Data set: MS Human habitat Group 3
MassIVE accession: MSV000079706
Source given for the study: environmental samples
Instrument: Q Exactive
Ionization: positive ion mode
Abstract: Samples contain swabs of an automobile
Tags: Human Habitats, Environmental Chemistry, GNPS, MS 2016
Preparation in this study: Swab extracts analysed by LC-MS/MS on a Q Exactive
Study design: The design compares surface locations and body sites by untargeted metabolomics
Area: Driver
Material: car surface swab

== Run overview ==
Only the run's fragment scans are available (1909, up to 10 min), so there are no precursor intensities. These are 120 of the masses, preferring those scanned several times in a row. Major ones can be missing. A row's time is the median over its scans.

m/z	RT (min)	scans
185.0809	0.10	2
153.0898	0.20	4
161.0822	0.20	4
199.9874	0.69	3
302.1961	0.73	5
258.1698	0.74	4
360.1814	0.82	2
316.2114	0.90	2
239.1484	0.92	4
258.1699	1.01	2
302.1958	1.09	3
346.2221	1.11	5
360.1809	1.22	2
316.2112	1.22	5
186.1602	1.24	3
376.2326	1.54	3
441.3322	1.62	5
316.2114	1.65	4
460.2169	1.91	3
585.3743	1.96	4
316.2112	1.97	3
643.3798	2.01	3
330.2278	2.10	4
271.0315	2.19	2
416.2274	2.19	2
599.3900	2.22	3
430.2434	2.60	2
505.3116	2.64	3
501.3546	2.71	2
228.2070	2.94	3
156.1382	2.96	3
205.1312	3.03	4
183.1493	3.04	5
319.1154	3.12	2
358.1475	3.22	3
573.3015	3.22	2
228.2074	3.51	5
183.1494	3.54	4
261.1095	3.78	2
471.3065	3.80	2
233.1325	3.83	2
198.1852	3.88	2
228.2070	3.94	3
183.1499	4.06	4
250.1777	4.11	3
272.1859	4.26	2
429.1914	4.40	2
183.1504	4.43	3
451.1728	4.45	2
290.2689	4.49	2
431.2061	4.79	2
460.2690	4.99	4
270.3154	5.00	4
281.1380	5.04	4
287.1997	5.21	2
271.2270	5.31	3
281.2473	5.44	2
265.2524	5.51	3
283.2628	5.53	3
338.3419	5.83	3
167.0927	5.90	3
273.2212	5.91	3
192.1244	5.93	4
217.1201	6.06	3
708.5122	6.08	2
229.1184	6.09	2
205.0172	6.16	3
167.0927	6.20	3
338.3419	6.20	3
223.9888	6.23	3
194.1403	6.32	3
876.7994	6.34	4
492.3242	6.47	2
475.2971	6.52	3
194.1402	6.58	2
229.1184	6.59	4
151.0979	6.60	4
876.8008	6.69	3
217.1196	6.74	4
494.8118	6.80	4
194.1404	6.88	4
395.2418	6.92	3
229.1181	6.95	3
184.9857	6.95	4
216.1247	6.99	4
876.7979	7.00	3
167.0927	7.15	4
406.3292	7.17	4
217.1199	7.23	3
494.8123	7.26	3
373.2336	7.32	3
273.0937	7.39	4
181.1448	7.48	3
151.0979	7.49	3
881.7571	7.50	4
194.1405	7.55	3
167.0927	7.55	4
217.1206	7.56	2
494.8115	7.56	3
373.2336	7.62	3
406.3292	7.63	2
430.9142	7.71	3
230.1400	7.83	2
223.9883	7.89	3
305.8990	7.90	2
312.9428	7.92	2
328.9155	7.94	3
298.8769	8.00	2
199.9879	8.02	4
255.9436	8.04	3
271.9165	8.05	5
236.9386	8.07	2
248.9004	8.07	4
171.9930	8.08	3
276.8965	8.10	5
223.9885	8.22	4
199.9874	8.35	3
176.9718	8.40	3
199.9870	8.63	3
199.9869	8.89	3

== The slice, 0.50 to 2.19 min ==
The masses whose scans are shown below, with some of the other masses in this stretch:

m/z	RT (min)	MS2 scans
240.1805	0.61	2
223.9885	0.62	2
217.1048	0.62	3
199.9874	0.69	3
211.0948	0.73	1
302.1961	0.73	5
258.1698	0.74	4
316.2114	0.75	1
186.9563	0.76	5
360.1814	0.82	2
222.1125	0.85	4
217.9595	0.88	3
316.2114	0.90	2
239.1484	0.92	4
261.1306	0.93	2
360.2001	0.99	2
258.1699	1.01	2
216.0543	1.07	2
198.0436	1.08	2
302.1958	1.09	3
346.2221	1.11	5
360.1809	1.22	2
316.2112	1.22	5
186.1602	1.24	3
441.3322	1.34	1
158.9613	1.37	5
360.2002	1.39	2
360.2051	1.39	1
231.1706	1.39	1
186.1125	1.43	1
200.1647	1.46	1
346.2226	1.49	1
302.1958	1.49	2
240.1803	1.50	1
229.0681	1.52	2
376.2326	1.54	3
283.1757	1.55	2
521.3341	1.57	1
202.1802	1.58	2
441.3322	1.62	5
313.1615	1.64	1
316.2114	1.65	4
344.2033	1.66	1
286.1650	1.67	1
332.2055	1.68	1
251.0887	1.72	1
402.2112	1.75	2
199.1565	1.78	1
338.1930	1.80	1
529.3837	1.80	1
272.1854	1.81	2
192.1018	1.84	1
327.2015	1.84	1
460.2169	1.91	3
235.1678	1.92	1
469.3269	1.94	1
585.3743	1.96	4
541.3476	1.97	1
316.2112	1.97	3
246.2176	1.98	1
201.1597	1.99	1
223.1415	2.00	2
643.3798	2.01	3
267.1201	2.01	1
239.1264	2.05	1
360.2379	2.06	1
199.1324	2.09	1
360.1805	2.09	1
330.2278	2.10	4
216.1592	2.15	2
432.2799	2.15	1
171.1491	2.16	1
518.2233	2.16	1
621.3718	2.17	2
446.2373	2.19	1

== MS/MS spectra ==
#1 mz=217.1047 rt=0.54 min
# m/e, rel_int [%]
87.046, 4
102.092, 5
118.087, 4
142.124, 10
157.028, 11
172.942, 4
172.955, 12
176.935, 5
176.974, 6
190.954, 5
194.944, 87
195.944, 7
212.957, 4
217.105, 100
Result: Likely inorganic or metal-containing ion. A better scan would help confirm this. (p = 0.78)

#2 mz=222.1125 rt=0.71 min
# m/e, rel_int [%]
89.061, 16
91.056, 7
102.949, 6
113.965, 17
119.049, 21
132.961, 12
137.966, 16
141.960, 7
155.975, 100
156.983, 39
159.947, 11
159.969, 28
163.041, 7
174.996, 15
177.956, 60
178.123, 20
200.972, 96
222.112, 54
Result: Ion formula probably C12H16NO3+. Another ion of the same compound would help confirm this. Much of the strong signal is not assigned to this ion.

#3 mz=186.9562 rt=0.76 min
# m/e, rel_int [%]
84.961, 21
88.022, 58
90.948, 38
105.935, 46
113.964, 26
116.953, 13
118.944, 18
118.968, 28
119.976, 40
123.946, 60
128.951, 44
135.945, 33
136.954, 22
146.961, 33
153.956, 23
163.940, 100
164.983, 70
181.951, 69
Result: Likely inorganic or metal-containing ion. (p = 0.80)

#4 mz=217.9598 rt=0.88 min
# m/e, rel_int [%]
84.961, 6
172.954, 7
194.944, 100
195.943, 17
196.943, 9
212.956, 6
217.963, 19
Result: Likely inorganic or metal-containing ion. (p = 0.80)

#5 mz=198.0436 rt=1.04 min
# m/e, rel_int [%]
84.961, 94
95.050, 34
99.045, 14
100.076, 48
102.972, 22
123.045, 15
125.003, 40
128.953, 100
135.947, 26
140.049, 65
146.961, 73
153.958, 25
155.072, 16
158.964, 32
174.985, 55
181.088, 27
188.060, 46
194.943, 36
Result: Small ions: 100.076 C5H10NO+, 95.050 C6H7O+.

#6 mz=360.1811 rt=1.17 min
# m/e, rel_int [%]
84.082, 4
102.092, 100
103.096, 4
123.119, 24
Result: Small ions: 102.092 C5H12NO+. Formula candidates: C20H26NO5+ 0.56.

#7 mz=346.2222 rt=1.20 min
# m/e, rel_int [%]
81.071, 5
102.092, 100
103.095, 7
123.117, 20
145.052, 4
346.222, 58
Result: Likely formula C17H31NO6 ([M+H]+, ion C17H32NO6+). (p = 0.99).
Annotated peaks:
- 81.071 = C6H9+
- 102.092 = C5H12NO+
- 123.117 = C9H15+
- 346.222 = C17H32NO6+ precursor
Ranked candidates for C17H31NO6 [M+H]+:
- CC1(C)CC(OC(=O)CCC(=O)OCCO)CC(C)(C)N1CCO (in silico), p=0.16
- CC1(C)CC(OCCOC(=O)CCC(=O)O)CC(C)(C)N1CCO (in silico), p=0.05
- something else, p=0.79

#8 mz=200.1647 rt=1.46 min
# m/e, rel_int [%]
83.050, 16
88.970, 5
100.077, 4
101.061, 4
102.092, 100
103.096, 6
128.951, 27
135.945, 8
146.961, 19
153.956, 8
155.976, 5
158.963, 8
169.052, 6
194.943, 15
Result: The ion is C11H22NO2+. (p = 0.93).
Annotated peaks:
- 83.050 = C5H7O+

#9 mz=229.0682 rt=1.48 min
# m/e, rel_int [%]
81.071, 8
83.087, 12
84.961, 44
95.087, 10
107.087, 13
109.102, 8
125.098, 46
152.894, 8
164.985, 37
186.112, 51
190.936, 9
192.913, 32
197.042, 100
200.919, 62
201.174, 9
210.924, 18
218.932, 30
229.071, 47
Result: Ion formula probably C8H14NaO6+.

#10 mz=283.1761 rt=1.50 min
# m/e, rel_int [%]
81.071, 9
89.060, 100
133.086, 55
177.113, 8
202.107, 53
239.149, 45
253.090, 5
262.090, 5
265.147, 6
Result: [M+H]+ of C12H26O7; best candidate, uncertain: Hexaethylene glycol, OCCOCCOCCOCCOCCOCCO. (p = 0.66).
Annotated peaks:
- 81.071 = C6H9+
- 89.060 = C4H9O2+
- 133.086 = C6H13O3+
- 177.113 = C8H17O4+
- 239.149 = C10H23O6+
Ranked candidates for C12H26O7 [M+H]+:
- Hexaethylene glycol, OCCOCCOCCOCCOCCOCCO, p=0.66
- something else, p=0.34

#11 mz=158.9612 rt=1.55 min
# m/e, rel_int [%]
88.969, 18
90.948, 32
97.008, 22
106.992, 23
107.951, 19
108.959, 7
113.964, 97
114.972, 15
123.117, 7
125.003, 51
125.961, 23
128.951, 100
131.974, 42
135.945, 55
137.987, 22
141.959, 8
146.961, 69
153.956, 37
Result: Likely inorganic or metal-containing ion. (p = 0.80)

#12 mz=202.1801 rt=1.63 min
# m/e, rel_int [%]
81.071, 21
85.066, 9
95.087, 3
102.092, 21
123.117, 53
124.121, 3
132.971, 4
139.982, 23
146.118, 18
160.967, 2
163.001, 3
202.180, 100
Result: The ion is C11H24NO2+. A better scan would help confirm this. (p = 0.98).
Annotated peaks:
- 123.117 = C9H15+
- 202.180 = C11H24NO2+ precursor

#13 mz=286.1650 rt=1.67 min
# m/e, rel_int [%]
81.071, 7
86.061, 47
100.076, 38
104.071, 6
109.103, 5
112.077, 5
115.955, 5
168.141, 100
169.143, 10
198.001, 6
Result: Small ions: 104.071 C4H10NO2+, 100.076 C5H10NO+, 86.061 C4H8NO+.

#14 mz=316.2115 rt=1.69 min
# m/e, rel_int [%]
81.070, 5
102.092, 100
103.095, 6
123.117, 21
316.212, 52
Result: Likely formula C16H29NO5 ([M+H]+, ion C16H30NO5+). (p = 0.92). Likely class: Fatty Acyls.
Annotated peaks:
- 81.070 = C6H9+
- 102.092 = C5H12NO+
- 123.117 = C9H15+
- 316.212 = C16H30NO5+ precursor
Ranked candidates for C16H29NO5 [M+H]+:
- COC(=O)CCC(=O)OCCN1C(C)(C)CC(O)CC1(C)C, p=0.11
- CC1(C)CC(OC(=O)CCCC(=O)O)CC(C)(C)N1CCO (in silico), p=0.03
- COC(=O)CCC(=O)OC1CC(C)(C)N(CCO)C(C)(C)C1 (in silico), p=0.03
- something else, p=0.83

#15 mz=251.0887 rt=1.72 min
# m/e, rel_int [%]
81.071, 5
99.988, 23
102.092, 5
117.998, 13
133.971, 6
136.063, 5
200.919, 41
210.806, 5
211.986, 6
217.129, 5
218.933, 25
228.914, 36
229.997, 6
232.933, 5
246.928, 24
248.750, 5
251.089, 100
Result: Ion formula probably C11H16NaO5+. Another ion of the same compound would help confirm this. Much of the strong signal is not assigned to this ion.

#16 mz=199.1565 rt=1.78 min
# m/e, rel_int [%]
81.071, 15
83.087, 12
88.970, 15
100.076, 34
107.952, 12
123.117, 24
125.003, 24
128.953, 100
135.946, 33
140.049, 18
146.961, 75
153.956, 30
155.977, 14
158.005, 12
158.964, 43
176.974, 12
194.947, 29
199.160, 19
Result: Small ions: 123.117 C9H15+, 100.076 C5H10NO+.

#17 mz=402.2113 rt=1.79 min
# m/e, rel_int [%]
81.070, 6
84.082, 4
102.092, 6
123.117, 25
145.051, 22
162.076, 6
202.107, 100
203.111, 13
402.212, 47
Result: Likely formula C19H31NO8 ([M+H]+, ion C19H32NO8+). (p = 0.98).
Annotated peaks:
- 81.070 = C6H9+
- 102.092 = C5H12NO+
- 123.117 = C9H15+
- 162.076 = C6H12NO4+
- 202.107 = C9H16NO4+
- 402.212 = C19H32NO8+ precursor
Ranked candidates for C19H31NO8 [M+H]+:
- CC1(C)CC(OC(=O)CCC(=O)O)CC(C)(C)N1CCOC(=O)CCC(=O)O (in silico), p=0.22
- something else, p=0.78

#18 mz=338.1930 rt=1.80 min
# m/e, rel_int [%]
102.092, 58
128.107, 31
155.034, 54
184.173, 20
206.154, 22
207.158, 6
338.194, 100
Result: Ion formula probably C16H29NNaO5+. (p = 0.64).
Annotated peaks:
- 102.092 = C5H12NO+
- 128.107 = C7H14NO+
- 155.034 = C7H7O4+
- 206.154 = C13H20NO+
- 338.194 = C16H29NNaO5+ precursor
Ranked candidates for C16H29NO5 [M+Na]+:
- COC(=O)CCC(=O)OC1CC(C)(C)N(CCO)C(C)(C)C1 (in silico), p=0.12
- something else, p=0.88

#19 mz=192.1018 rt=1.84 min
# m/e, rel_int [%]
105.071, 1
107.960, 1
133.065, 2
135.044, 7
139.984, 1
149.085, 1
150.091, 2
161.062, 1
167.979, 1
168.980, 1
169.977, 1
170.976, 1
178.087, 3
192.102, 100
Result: The ion is C11H14NO2+. (p = 0.99).
Annotated peaks:
- 133.065 = C9H9O+
- 135.044 = C8H7O2+
- 150.091 = C9H12NO+
- 178.087 = C10H12NO2+
- 192.102 = C11H14NO2+ precursor

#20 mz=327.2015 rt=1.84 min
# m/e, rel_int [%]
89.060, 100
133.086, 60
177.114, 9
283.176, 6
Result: heptaethylene glycol, OCCOCCOCCOCCOCCOCCOCCO; C14H30O8, [M+H]+. No standard was run. (p = 0.99). Likely class: Organooxygen compounds.
Annotated peaks:
- 89.060 = C4H9O2+ (*CCOCCO)
- 133.086 = C6H13O3+ (*CCOCCOCCO)
- 283.176 = C12H27O7+
Ranked candidates for C14H30O8 [M+H]+:
- heptaethylene glycol, OCCOCCOCCOCCOCCOCCOCCO, p=0.99
- something else, p=0.01

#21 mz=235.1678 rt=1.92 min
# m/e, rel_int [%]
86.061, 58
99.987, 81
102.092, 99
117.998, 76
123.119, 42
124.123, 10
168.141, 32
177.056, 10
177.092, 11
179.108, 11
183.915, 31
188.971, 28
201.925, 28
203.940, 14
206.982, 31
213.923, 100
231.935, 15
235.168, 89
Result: Small ions: 86.061 C4H8NO+.

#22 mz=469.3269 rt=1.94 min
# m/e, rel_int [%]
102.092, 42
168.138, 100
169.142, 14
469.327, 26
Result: Small ions: 102.092 C5H12NO+. Formula candidates: C25H45N2O6+ 0.43.

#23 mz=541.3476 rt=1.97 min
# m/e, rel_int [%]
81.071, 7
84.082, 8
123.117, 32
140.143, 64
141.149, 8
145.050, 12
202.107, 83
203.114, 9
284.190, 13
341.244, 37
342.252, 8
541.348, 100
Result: Ion formula probably C28H49N2O8+. (p = 0.51).
Annotated peaks:
- 123.117 = C9H15+
- 140.143 = C9H18N+
- 145.050 = C6H9O4+
- 202.107 = C9H16NO4+
- 341.244 = C18H33N2O4+
- 541.348 = C28H49N2O8+ precursor

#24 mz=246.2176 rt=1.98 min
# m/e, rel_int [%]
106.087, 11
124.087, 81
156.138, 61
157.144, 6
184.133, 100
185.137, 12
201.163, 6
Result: Small ions: 106.087 C4H12NO2+. Formula candidates: C12H28N3O2+ 0.14.

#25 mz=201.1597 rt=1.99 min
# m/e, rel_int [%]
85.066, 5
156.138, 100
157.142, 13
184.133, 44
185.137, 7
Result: Likely formula C10H20N2O2 ([M+H]+, ion C10H21N2O2+). (p = 0.75).
Annotated peaks:
- 156.138 = C9H18NO+
- 184.133 = C10H18NO2+
Ranked candidates for C10H20N2O2 [M+H]+:
- 3-methyl-2-(pentanoylamino)butanamide, CCCCC(=O)NC(C(N)=O)C(C)C, p=0.07
- 2-(2,2-dimethylpropanoylamino)-3-methylbutanamide, CC(C)C(NC(=O)C(C)(C)C)C(N)=O, p=0.07
- 3-methyl-2-(3-methylbutanoylamino)butanamide, CC(C)CC(=O)NC(C(N)=O)C(C)C, p=0.04
- something else, p=0.82

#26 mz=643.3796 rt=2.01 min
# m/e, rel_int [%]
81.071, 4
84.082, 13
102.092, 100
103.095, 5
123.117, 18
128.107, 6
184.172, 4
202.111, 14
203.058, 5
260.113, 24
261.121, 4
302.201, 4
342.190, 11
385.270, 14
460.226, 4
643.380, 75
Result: Small ions: 128.107 C7H14NO+, 123.117 C9H15+, 102.092 C5H12NO+.

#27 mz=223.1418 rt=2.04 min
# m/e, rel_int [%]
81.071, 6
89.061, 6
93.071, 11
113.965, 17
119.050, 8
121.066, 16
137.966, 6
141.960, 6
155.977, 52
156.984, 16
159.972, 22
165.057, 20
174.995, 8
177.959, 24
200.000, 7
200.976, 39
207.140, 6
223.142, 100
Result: Elutes with scan 25, and together they fit one molecule, C10H20N2O2, as [M+H]+ there and [M+Na]+ here. So this ion is probably C10H20N2NaO2+.

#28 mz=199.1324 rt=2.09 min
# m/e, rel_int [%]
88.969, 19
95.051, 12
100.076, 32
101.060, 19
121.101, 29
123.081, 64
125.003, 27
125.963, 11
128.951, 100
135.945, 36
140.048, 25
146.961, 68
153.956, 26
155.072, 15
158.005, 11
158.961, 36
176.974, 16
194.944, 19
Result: Likely formula C11H18O3 ([M+H]+, ion C11H19O3+). Much of the strong signal is not assigned to this ion.

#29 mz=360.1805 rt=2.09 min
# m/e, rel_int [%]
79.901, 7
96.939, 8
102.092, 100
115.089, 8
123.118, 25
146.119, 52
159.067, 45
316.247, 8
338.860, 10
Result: Small ions: 123.118 C9H15+, 102.092 C5H12NO+.

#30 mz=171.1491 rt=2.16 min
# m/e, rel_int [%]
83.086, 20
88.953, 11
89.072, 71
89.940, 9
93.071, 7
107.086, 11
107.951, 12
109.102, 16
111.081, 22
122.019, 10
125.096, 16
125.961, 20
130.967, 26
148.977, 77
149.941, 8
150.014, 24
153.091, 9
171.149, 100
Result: Ion formula probably C9H19N2O+.

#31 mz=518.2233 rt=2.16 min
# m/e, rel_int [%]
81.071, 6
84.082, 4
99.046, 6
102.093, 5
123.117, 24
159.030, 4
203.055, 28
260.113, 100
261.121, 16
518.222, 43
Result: Formula candidates: C23H36NO12+ 0.77. If C23H36NO12+: assigned ions: 260.113 C11H18NO6+, 203.055 C8H11O6+, 159.030 C6H7O5+, 123.117 C9H15+, 81.071 C6H9+.

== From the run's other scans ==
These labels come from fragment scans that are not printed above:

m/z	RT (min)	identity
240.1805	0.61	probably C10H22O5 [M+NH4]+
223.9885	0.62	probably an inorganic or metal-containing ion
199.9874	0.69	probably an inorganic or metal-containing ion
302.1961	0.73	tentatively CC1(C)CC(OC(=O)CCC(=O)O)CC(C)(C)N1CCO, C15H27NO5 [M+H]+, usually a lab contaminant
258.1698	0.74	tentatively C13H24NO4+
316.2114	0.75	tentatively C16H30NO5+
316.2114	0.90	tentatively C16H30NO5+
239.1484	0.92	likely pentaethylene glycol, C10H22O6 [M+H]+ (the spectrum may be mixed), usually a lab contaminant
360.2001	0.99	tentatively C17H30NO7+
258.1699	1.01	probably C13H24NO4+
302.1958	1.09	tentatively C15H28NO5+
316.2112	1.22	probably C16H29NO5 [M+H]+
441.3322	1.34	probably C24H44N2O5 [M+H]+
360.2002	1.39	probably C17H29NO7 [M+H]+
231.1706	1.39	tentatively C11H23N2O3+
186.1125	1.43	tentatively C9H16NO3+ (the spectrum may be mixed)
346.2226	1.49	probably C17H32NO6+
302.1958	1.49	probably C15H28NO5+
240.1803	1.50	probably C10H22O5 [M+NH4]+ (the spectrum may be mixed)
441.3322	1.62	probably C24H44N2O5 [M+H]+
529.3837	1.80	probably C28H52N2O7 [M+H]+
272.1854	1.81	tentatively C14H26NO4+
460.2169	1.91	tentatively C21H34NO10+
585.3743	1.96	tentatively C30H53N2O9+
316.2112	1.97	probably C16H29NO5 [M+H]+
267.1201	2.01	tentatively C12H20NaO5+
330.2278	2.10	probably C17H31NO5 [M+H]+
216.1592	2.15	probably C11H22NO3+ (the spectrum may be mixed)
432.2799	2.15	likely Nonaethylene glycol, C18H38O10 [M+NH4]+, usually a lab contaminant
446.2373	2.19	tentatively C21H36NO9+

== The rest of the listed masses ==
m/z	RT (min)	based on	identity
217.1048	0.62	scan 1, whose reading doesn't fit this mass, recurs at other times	unlabelled (perhaps background, or a peak's tail)
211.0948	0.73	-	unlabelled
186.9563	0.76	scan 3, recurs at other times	probably an inorganic or metal-containing ion (perhaps background, or a peak's tail)
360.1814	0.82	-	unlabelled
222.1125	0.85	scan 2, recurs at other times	tentatively C12H16NO3+ (the spectrum may be mixed) (perhaps background, or a peak's tail)
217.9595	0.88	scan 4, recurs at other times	probably an inorganic or metal-containing ion (perhaps background, or a peak's tail)
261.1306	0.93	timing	probably [M+Na]+ of the molecule that gives 239.1484 (likely pentaethylene glycol), usually a lab contaminant
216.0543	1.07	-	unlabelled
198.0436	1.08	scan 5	unlabelled
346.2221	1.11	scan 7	probably C17H31NO6 [M+H]+
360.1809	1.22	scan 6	unlabelled
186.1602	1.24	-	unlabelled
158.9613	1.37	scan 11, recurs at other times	probably an inorganic or metal-containing ion (perhaps background, or a peak's tail)
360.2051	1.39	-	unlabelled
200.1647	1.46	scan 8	C11H22NO2+
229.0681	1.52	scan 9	tentatively C8H14NaO6+
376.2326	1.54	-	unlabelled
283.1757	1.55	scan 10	tentatively Hexaethylene glycol, C12H26O7 [M+H]+, usually a lab contaminant
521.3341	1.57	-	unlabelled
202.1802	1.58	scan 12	probably C11H24NO2+
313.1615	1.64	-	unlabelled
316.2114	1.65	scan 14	probably C16H29NO5 [M+H]+
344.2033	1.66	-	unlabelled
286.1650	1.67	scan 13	unlabelled
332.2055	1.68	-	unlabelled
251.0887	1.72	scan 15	tentatively C11H16NaO5+ (the spectrum may be mixed)
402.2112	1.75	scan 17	probably C19H31NO8 [M+H]+
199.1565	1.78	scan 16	unlabelled
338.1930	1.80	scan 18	tentatively C16H29NNaO5+
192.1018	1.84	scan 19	C11H14NO2+
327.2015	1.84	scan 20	heptaethylene glycol, C14H30O8 [M+H]+, usually a lab contaminant
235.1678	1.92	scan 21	unlabelled
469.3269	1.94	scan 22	unlabelled
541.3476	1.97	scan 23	tentatively C28H49N2O8+
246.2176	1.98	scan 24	unlabelled
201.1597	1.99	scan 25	probably C10H20N2O2 [M+H]+
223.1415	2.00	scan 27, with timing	probably [M+Na]+ of the molecule that gives 201.1597 (C10H20N2O2)
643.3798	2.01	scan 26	unlabelled
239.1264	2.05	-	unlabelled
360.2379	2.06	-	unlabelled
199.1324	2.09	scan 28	probably C11H18O3 [M+H]+ (the spectrum may be mixed)
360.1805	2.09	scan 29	unlabelled
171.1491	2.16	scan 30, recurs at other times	tentatively C9H19N2O+ (perhaps background, or a peak's tail)
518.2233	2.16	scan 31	unlabelled
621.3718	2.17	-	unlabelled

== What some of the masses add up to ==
- At 0.92 min, 2 masses probably come from one molecule, likely pentaethylene glycol (C10H22O6), usually a lab contaminant: 239.1484 [M+H]+ and 261.1306 [M+Na]+.
- At 1.99 min, 2 masses probably come from one molecule, C10H20N2O2: 201.1597 [M+H]+ and 223.1415 [M+Na]+.